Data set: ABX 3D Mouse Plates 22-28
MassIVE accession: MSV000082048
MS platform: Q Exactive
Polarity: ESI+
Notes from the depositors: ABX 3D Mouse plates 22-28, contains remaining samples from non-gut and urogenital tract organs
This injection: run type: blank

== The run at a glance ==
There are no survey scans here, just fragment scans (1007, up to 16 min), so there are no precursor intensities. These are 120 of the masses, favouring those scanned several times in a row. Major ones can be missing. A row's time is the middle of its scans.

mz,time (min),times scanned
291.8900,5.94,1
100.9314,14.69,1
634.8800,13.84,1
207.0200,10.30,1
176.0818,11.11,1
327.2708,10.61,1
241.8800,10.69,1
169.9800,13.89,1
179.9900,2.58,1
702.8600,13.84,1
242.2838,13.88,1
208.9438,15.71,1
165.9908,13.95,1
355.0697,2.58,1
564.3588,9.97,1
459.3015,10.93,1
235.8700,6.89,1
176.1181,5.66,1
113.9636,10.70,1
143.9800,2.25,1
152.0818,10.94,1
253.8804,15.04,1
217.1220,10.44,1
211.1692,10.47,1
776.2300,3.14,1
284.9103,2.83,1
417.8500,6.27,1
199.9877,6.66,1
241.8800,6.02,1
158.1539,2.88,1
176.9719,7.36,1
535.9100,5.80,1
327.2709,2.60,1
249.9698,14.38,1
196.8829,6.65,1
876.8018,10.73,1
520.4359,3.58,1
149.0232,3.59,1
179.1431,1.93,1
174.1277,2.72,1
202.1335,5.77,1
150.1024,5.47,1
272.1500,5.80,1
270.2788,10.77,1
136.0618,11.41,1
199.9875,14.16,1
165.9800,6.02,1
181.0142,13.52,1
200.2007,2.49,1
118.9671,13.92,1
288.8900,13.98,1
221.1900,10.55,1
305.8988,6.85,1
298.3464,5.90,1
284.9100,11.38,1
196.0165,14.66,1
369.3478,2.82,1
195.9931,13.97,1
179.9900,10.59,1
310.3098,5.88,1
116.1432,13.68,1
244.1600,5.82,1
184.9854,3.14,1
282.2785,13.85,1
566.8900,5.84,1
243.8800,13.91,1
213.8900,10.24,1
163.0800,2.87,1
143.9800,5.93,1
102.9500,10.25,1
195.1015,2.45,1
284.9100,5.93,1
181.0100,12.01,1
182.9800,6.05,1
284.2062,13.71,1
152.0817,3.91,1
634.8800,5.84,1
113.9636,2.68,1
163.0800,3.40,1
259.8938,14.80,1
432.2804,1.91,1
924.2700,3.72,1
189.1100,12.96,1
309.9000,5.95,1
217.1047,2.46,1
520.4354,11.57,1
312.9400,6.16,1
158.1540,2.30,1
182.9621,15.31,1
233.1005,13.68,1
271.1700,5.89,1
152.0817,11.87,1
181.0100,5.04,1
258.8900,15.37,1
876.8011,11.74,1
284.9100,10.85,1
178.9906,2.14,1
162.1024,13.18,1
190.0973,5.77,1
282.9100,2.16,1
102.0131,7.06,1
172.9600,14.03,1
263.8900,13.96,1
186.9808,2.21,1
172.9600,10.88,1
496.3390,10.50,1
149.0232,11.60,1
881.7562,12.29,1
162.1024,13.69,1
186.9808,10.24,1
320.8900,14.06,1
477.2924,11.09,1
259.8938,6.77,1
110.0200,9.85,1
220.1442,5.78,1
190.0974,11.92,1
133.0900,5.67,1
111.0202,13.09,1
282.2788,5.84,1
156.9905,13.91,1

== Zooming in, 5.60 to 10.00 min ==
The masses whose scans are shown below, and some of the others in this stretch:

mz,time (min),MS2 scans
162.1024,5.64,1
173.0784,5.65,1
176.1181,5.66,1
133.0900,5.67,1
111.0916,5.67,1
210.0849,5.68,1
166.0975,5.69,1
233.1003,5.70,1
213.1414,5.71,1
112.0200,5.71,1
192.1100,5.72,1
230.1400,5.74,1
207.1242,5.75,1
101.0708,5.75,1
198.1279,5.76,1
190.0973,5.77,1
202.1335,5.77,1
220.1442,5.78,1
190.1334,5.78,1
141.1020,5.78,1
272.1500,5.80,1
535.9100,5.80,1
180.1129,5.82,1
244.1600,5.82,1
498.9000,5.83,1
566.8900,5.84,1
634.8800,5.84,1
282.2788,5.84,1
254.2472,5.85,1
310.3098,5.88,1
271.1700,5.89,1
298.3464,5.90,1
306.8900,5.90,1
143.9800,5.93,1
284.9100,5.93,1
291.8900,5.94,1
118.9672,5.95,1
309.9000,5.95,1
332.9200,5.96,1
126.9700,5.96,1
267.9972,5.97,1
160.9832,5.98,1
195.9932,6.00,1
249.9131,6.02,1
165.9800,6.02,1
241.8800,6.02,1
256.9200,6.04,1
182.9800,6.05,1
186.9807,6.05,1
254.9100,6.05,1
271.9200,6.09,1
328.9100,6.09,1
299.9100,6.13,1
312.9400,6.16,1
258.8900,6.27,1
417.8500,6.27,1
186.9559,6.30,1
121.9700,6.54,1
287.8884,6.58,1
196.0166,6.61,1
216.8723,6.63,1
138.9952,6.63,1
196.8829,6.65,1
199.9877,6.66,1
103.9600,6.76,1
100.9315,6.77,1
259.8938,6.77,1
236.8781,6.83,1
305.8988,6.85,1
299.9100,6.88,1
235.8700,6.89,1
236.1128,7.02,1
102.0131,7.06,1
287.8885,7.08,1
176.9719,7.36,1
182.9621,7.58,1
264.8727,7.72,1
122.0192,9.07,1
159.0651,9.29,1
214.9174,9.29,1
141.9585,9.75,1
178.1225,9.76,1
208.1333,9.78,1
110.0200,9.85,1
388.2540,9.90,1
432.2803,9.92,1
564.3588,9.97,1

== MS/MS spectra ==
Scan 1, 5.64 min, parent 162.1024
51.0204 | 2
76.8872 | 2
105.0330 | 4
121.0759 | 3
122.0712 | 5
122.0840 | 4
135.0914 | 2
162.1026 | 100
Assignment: The ion is C9H12N3+.
Fragment ions: 162.1026 = C9H12N3+ (precursor); 135.0914 = C8H11N2+ loss of HCN; 122.0840 = C7H10N2+•; 122.0712 = C6H8N3+ loss of C3H4; 121.0759 = C7H9N2+ loss of C2H3N; 105.0330 = C5H3N3+•

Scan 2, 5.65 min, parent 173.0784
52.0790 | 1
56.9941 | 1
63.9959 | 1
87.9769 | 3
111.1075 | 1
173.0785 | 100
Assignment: Best ion formula, uncertain: C6H14NaO4+.
Fragment ions: 173.0785 = C6H14NaO4+ (precursor); 56.9941 = H2NaO2+
Structure candidates for C6H14O4 [M+Na]+, most likely first: Triethylene glycol, OCCOCCOCCO, p=0.14; something else, p=0.86

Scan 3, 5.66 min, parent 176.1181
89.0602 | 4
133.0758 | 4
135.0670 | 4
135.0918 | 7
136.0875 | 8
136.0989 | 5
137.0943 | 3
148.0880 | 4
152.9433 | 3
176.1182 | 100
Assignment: The ion is C10H14N3+.
Fragment ions: 176.1182 = C10H14N3+ (precursor); 137.0943 = C7H11N3+•; 136.0989 = C8H12N2+•; 136.0875 = C7H10N3+ loss of C3H4; 135.0918 = C8H11N2+ loss of C2H3N; 133.0758 = C8H9N2+ loss of C2H5N

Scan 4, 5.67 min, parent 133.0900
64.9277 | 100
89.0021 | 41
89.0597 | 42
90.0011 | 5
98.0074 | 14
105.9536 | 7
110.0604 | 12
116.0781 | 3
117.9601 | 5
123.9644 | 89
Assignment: Unknown.

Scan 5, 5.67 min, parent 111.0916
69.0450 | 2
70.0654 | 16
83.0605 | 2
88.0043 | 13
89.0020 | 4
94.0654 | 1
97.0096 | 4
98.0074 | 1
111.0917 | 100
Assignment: The ion is C6H11N2+.

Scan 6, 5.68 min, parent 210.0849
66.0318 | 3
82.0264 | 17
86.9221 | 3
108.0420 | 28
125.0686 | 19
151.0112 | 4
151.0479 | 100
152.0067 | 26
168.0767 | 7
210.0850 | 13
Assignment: Best ion formula, uncertain: C7H13N3NaO3+.
Fragment ions: 210.0850 = C7H13N3NaO3+ (precursor); 168.0767 = C7H10N3O2+; 152.0067 = C3H3N3NaO3+ loss of C4H10; 151.0479 = C5H8N2NaO2+ loss of C2H5NO; 125.0686 = C4H10N2NaO+ loss of C3H3NO2; 108.0420 = C4H7NNaO+; 82.0264 = C2H5NNaO+
Structure candidates for C7H13N3O3 [M+Na]+, most likely first: CC(=O)NC(=O)NC(C)NC(C)=O (in silico), p=0.17; something else, p=0.83

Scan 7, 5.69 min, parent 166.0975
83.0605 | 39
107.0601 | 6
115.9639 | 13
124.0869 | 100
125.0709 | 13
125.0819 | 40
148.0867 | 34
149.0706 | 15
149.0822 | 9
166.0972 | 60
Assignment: The ion is C8H12N3O+.
Fragment ions: 166.0972 = C8H12N3O+ (precursor); 149.0706 = C8H9N2O+ loss of NH3; 148.0867 = C8H10N3+ loss of H2O; 125.0709 = C6H9N2O+ loss of C2H3N; 124.0869 = C6H10N3+ loss of C2H2O; 107.0601 = C6H7N2+ loss of C2H5NO; 83.0605 = C4H7N2+ loss of C4H5NO

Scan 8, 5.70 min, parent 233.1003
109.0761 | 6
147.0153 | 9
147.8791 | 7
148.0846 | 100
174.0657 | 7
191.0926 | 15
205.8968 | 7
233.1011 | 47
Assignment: Best ion formula, uncertain: C9H14N4NaO2+.
Fragment ions: 233.1011 = C9H14N4NaO2+ (precursor); 191.0926 = C9H11N4O+; 174.0657 = C9H8N3O+; 148.0846 = C6H11N3Na+ loss of C3H3NO2; 109.0761 = C6H9N2+

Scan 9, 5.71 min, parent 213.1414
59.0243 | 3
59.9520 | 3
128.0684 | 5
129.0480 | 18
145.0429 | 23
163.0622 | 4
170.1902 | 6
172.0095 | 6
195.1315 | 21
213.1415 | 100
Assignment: Neutral losses: H2O to 195.1315.

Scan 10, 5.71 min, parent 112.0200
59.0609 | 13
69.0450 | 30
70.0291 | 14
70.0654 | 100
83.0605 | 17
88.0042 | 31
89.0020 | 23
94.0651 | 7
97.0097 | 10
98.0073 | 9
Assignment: No confident match or formula.

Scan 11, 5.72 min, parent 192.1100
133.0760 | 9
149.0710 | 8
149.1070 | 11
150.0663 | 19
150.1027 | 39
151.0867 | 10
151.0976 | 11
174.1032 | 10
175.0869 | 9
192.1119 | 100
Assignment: Not annotated.

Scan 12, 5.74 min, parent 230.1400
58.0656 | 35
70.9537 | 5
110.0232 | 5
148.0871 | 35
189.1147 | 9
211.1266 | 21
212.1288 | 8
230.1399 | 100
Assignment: Best ion formula, uncertain: C12H16N5+.
Fragment ions: 230.1399 = C12H16N5+ (precursor); 148.0871 = C8H10N3+ loss of C4H6N2; 58.0656 = C3H8N+

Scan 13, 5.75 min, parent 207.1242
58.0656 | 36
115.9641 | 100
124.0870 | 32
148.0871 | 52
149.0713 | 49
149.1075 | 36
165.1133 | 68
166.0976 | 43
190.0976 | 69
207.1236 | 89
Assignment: Best ion formula, uncertain: C10H15N4O+.
Fragment ions: 207.1236 = C10H15N4O+ (precursor); 190.0976 = C10H12N3O+ loss of NH3; 166.0976 = C8H12N3O+ loss of C2H3N; 165.1133 = C8H13N4+ loss of C2H2O; 149.1075 = C9H13N2+ loss of CH2N2O; 149.0713 = C8H9N2O+ loss of C2H6N2; 148.0871 = C8H10N3+ loss of C2H5NO; 124.0870 = C6H10N3+ loss of C4H5NO; 58.0656 = C3H8N+

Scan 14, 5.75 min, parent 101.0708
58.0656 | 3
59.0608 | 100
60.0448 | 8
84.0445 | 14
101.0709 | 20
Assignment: Likely formula C4H8N2O ([M+H]+, ion C4H9N2O+). Likely class: Carboxylic acids and derivatives.
Fragment ions: 101.0709 = C4H9N2O+ (precursor); 84.0445 = C4H6NO+ loss of NH3; 60.0448 = C2H6NO+ loss of C2H3N; 59.0608 = C2H7N2+ loss of C2H2O
Structure candidates for C4H8N2O [M+H]+, most likely first: N-(1-aminoethylidene)acetamide, CC(=O)N=C(C)N, p=0.10; N-(methyliminomethyl)acetamide, CN=CNC(C)=O, p=0.05; something else, p=0.85

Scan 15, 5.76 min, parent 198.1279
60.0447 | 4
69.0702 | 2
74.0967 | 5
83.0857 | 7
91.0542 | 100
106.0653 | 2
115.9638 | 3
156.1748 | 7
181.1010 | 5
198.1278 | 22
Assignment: The ion is C14H16N+. Likely class: Benzene and substituted derivatives.
Fragment ions: 198.1278 = C14H16N+ (precursor); 181.1010 = C14H13+ loss of NH3; 91.0542 = C7H7+; 83.0857 = C6H11+

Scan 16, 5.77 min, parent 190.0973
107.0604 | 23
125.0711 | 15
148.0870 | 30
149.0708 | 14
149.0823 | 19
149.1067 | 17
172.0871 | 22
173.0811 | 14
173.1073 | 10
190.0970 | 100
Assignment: The ion is C10H12N3O+.
Fragment ions: 190.0970 = C10H12N3O+ (precursor); 172.0871 = C10H10N3+ loss of H2O; 149.0708 = C8H9N2O+ loss of C2H3N; 148.0870 = C8H10N3+ loss of C2H2O; 125.0711 = C6H9N2O+ loss of C4H3N; 107.0604 = C6H7N2+ loss of C4H5NO

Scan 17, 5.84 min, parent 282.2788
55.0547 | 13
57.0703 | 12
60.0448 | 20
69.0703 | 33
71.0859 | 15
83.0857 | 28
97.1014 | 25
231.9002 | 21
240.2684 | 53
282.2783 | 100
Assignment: The ion is C18H36NO+.
Fragment ions: 282.2783 = C18H36NO+ (precursor); 240.2684 = C16H34N+ loss of C2H2O; 97.1014 = C7H13+; 83.0857 = C6H11+; 71.0859 = C5H11+; 69.0703 = C5H9+; 60.0448 = C2H6NO+; 57.0703 = C4H9+; 55.0547 = C4H7+
Structure candidates, most likely first: CCCCCCC=CCCCCCCCCNC(C)=O as [M+H]+ (in silico), p=0.09; N-[(2S,3R)-3-hydroxyhexadecan-2-yl]acetamide, CCCCCCCCCCCCCC(O)C(C)NC(C)=O as [M+H-H2O]+, p=0.03; something else, p=0.88

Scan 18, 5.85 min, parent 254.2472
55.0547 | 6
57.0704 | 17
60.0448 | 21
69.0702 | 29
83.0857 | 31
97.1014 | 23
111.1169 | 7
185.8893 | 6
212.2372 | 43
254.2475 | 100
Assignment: The ion is C16H32NO+.
Fragment ions: 254.2475 = C16H32NO+ (precursor); 212.2372 = C14H30N+ loss of C2H2O; 111.1169 = C8H15+; 97.1014 = C7H13+; 83.0857 = C6H11+; 69.0702 = C5H9+; 60.0448 = C2H6NO+; 57.0704 = C4H9+; 55.0547 = C4H7+

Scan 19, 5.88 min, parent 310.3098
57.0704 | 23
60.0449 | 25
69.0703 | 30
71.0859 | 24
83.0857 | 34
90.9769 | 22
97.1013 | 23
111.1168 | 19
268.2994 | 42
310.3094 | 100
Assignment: The ion is C20H40NO+.
Fragment ions: 310.3094 = C20H40NO+ (precursor); 268.2994 = C18H38N+ loss of C2H2O; 111.1168 = C8H15+; 97.1013 = C7H13+; 83.0857 = C6H11+; 71.0859 = C5H11+; 69.0703 = C5H9+; 60.0449 = C2H6NO+; 57.0704 = C4H9+

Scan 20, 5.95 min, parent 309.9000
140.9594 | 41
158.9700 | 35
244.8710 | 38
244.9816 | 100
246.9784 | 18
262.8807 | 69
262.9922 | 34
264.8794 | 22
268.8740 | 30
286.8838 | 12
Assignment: Reads as inorganic or metal-containing ion.

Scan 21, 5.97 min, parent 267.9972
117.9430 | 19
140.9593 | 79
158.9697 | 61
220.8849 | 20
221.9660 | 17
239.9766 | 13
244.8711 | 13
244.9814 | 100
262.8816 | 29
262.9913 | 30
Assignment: Reads as inorganic or metal-containing ion.

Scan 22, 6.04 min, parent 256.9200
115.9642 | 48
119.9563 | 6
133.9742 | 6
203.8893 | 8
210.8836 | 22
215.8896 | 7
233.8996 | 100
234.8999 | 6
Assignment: Reads as inorganic or metal-containing ion.

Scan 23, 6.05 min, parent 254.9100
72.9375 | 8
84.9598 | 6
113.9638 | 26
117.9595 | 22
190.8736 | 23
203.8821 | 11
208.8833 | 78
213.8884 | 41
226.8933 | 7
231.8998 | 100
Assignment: Reads as inorganic or metal-containing ion.

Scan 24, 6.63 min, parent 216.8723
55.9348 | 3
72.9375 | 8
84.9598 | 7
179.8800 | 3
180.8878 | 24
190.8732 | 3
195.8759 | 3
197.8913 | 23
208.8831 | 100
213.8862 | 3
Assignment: Reads as inorganic or metal-containing ion.

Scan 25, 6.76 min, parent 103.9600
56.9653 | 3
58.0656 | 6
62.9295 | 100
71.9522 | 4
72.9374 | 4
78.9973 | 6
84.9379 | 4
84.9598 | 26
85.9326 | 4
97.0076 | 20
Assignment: Reads as inorganic or metal-containing ion.

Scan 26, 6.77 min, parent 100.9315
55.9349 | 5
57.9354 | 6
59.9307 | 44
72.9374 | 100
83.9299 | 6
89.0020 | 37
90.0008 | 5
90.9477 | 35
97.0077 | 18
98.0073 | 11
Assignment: Reads as inorganic or metal-containing ion.

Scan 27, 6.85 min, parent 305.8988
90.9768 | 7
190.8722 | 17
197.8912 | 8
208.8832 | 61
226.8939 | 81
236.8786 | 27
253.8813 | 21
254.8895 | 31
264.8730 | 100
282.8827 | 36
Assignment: Reads as inorganic or metal-containing ion.

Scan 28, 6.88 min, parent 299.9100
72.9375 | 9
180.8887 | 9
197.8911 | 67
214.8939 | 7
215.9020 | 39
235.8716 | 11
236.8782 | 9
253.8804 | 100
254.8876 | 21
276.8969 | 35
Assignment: Reads as inorganic or metal-containing ion.

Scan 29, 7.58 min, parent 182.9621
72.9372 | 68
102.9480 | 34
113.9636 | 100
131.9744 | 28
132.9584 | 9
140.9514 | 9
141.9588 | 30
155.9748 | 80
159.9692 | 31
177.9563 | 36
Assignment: Reads as inorganic or metal-containing ion.

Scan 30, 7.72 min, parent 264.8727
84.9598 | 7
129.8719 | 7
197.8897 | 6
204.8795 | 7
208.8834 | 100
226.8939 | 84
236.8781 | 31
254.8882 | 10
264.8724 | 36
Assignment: Reads as inorganic or metal-containing ion.

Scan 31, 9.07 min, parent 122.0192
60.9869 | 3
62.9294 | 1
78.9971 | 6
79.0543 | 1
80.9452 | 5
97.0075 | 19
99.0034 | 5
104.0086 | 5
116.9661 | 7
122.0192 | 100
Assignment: Neutral losses: H2O to 104.0086.

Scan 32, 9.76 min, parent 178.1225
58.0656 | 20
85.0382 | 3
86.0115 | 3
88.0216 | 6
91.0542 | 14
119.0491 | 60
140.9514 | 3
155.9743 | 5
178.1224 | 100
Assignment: The ion is C11H16NO+.
Fragment ions: 178.1224 = C11H16NO+ (precursor); 119.0491 = C8H7O+ loss of C3H9N; 91.0542 = C7H7+ loss of C4H9NO; 58.0656 = C3H8N+
Structure candidates for C11H16NO [M]+, most likely first: (3-formylphenyl)methyl-trimethylazanium, C[N+](C)(C)Cc1cccc(C=O)c1, p=0.18; (2-formylphenyl)methyl-trimethylazanium, C[N+](C)(C)Cc1ccccc1C=O, p=0.18; trimethyl(phenacyl)azanium, C[N+](C)(C)CC(=O)c1ccccc1, p=0.16; (4-formylphenyl)methyl-trimethylazanium, C[N+](C)(C)Cc1ccc(C=O)cc1, p=0.04; something else, p=0.44

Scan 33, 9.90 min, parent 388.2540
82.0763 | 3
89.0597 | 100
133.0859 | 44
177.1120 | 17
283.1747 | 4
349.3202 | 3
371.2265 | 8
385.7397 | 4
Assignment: [M+NH4]+ of C16H34O9: Octaethylene glycol, OCCOCCOCCOCCOCCOCCOCCOCCO, or an isomer much like it. Likely class: Organooxygen compounds.
Fragment ions: 371.2265 = C16H35O9+ loss of NH3; 283.1747 = C12H27O7+; 177.1120 = C8H17O4+; 133.0859 = C6H13O3+; 89.0597 = C4H9O2+
Structure candidates for C16H34O9 [M+NH4]+, most likely first: Octaethylene glycol, OCCOCCOCCOCCOCCOCCOCCOCCO, p=0.45; something else, p=0.55

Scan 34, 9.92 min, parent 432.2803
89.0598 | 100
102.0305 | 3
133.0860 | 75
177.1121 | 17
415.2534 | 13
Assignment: [M+NH4]+ of C18H38O10: Nonaethylene glycol, OCCOCCOCCOCCOCCOCCOCCOCCOCCO, or an isomer much like it. Likely class: Organooxygen compounds.
Fragment ions: 415.2534 = C18H39O10+ loss of NH3; 177.1121 = C8H17O4+; 133.0860 = C6H13O3+; 89.0598 = C4H9O2+
Structure candidates for C18H38O10 [M+NH4]+, most likely first: Nonaethylene glycol, OCCOCCOCCOCCOCCOCCOCCOCCOCCO, p=0.44; something else, p=0.56

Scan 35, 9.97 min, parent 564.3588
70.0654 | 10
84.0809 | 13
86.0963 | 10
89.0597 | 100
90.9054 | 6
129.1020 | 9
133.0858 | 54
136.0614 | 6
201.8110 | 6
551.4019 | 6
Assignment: [M+NH4]+ of C24H50O13, probably dodecaethylene glycol, OCCOCCOCCOCCOCCOCCOCCOCCOCCOCCOCCOCCO. Likely class: Organooxygen compounds.
Fragment ions: 133.0858 = C6H13O3+; 89.0597 = C4H9O2+
Structure candidates for C24H50O13 [M+NH4]+, most likely first: dodecaethylene glycol, OCCOCCOCCOCCOCCOCCOCCOCCOCCOCCOCCOCCO, p=0.84; something else, p=0.16

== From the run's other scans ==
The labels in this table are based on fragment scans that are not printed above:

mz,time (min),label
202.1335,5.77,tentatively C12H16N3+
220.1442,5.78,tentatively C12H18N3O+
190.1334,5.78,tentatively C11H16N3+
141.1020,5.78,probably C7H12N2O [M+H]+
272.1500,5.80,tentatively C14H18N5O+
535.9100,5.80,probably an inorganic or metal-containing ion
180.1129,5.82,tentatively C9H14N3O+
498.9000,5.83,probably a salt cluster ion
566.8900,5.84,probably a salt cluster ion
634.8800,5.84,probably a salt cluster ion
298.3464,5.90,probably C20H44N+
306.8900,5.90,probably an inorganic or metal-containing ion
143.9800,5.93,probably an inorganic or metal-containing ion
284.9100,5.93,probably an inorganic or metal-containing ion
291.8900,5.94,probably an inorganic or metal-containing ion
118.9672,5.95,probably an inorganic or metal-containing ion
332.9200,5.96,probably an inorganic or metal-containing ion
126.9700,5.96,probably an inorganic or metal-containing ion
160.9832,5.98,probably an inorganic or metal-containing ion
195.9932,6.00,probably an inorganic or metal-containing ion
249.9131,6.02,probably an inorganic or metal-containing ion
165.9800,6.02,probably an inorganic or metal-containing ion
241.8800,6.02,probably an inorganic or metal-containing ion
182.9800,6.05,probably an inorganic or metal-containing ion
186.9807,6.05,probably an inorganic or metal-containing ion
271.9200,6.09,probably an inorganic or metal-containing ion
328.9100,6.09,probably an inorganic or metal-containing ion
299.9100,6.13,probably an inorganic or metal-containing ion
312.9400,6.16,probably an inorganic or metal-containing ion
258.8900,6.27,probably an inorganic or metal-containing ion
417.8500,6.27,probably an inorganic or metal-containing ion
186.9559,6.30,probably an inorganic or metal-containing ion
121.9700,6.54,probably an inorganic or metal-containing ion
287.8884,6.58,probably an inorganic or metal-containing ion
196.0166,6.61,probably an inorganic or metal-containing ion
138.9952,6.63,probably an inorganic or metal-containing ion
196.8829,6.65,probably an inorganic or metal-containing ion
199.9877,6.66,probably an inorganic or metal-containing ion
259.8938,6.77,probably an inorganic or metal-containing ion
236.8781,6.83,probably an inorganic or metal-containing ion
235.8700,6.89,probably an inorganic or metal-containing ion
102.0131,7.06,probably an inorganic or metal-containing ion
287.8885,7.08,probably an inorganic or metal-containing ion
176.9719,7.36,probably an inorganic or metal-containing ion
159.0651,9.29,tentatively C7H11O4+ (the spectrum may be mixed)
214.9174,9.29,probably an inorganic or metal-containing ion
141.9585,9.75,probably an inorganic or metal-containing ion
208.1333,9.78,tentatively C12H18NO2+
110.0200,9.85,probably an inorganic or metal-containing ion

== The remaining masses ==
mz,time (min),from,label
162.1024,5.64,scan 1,C9H12N3+
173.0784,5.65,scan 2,tentatively C6H14NaO4+
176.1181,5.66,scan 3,C10H14N3+
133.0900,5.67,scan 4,no label
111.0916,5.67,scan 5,probably C6H11N2+
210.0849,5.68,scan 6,tentatively C7H13N3NaO3+
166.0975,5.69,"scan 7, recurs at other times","C8H12N3O+ (perhaps background, or a peak's tail)"
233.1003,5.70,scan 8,tentatively C9H14N4NaO2+
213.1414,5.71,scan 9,no label
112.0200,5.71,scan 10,no label
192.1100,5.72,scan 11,no label
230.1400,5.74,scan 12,tentatively C12H16N5+
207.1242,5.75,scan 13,tentatively C10H15N4O+
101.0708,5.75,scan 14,probably C4H8N2O [M+H]+
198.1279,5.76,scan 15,C14H16N+
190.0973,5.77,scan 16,C10H12N3O+
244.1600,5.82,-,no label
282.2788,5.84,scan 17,C18H36NO+
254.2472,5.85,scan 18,C16H32NO+
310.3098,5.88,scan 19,C20H40NO+
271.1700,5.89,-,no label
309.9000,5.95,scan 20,probably an inorganic or metal-containing ion
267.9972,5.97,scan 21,probably an inorganic or metal-containing ion
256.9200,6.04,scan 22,probably an inorganic or metal-containing ion
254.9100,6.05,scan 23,probably an inorganic or metal-containing ion
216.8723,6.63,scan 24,probably an inorganic or metal-containing ion
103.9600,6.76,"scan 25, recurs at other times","probably an inorganic or metal-containing ion (perhaps background, or a peak's tail)"
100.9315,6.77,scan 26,probably an inorganic or metal-containing ion
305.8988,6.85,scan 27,probably an inorganic or metal-containing ion
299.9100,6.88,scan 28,probably an inorganic or metal-containing ion
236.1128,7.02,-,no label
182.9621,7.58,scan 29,probably an inorganic or metal-containing ion
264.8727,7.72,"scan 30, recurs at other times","probably an inorganic or metal-containing ion (perhaps background, or a peak's tail)"
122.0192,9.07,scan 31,no label
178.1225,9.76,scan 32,C11H16NO+
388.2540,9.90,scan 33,"Octaethylene glycol or an isomer, C16H34O9 [M+NH4]+, usually a lab contaminant"
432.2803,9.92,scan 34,"Nonaethylene glycol or an isomer, C18H38O10 [M+NH4]+, usually a lab contaminant"
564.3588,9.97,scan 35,"likely dodecaethylene glycol, C24H50O13 [M+NH4]+, usually a lab contaminant"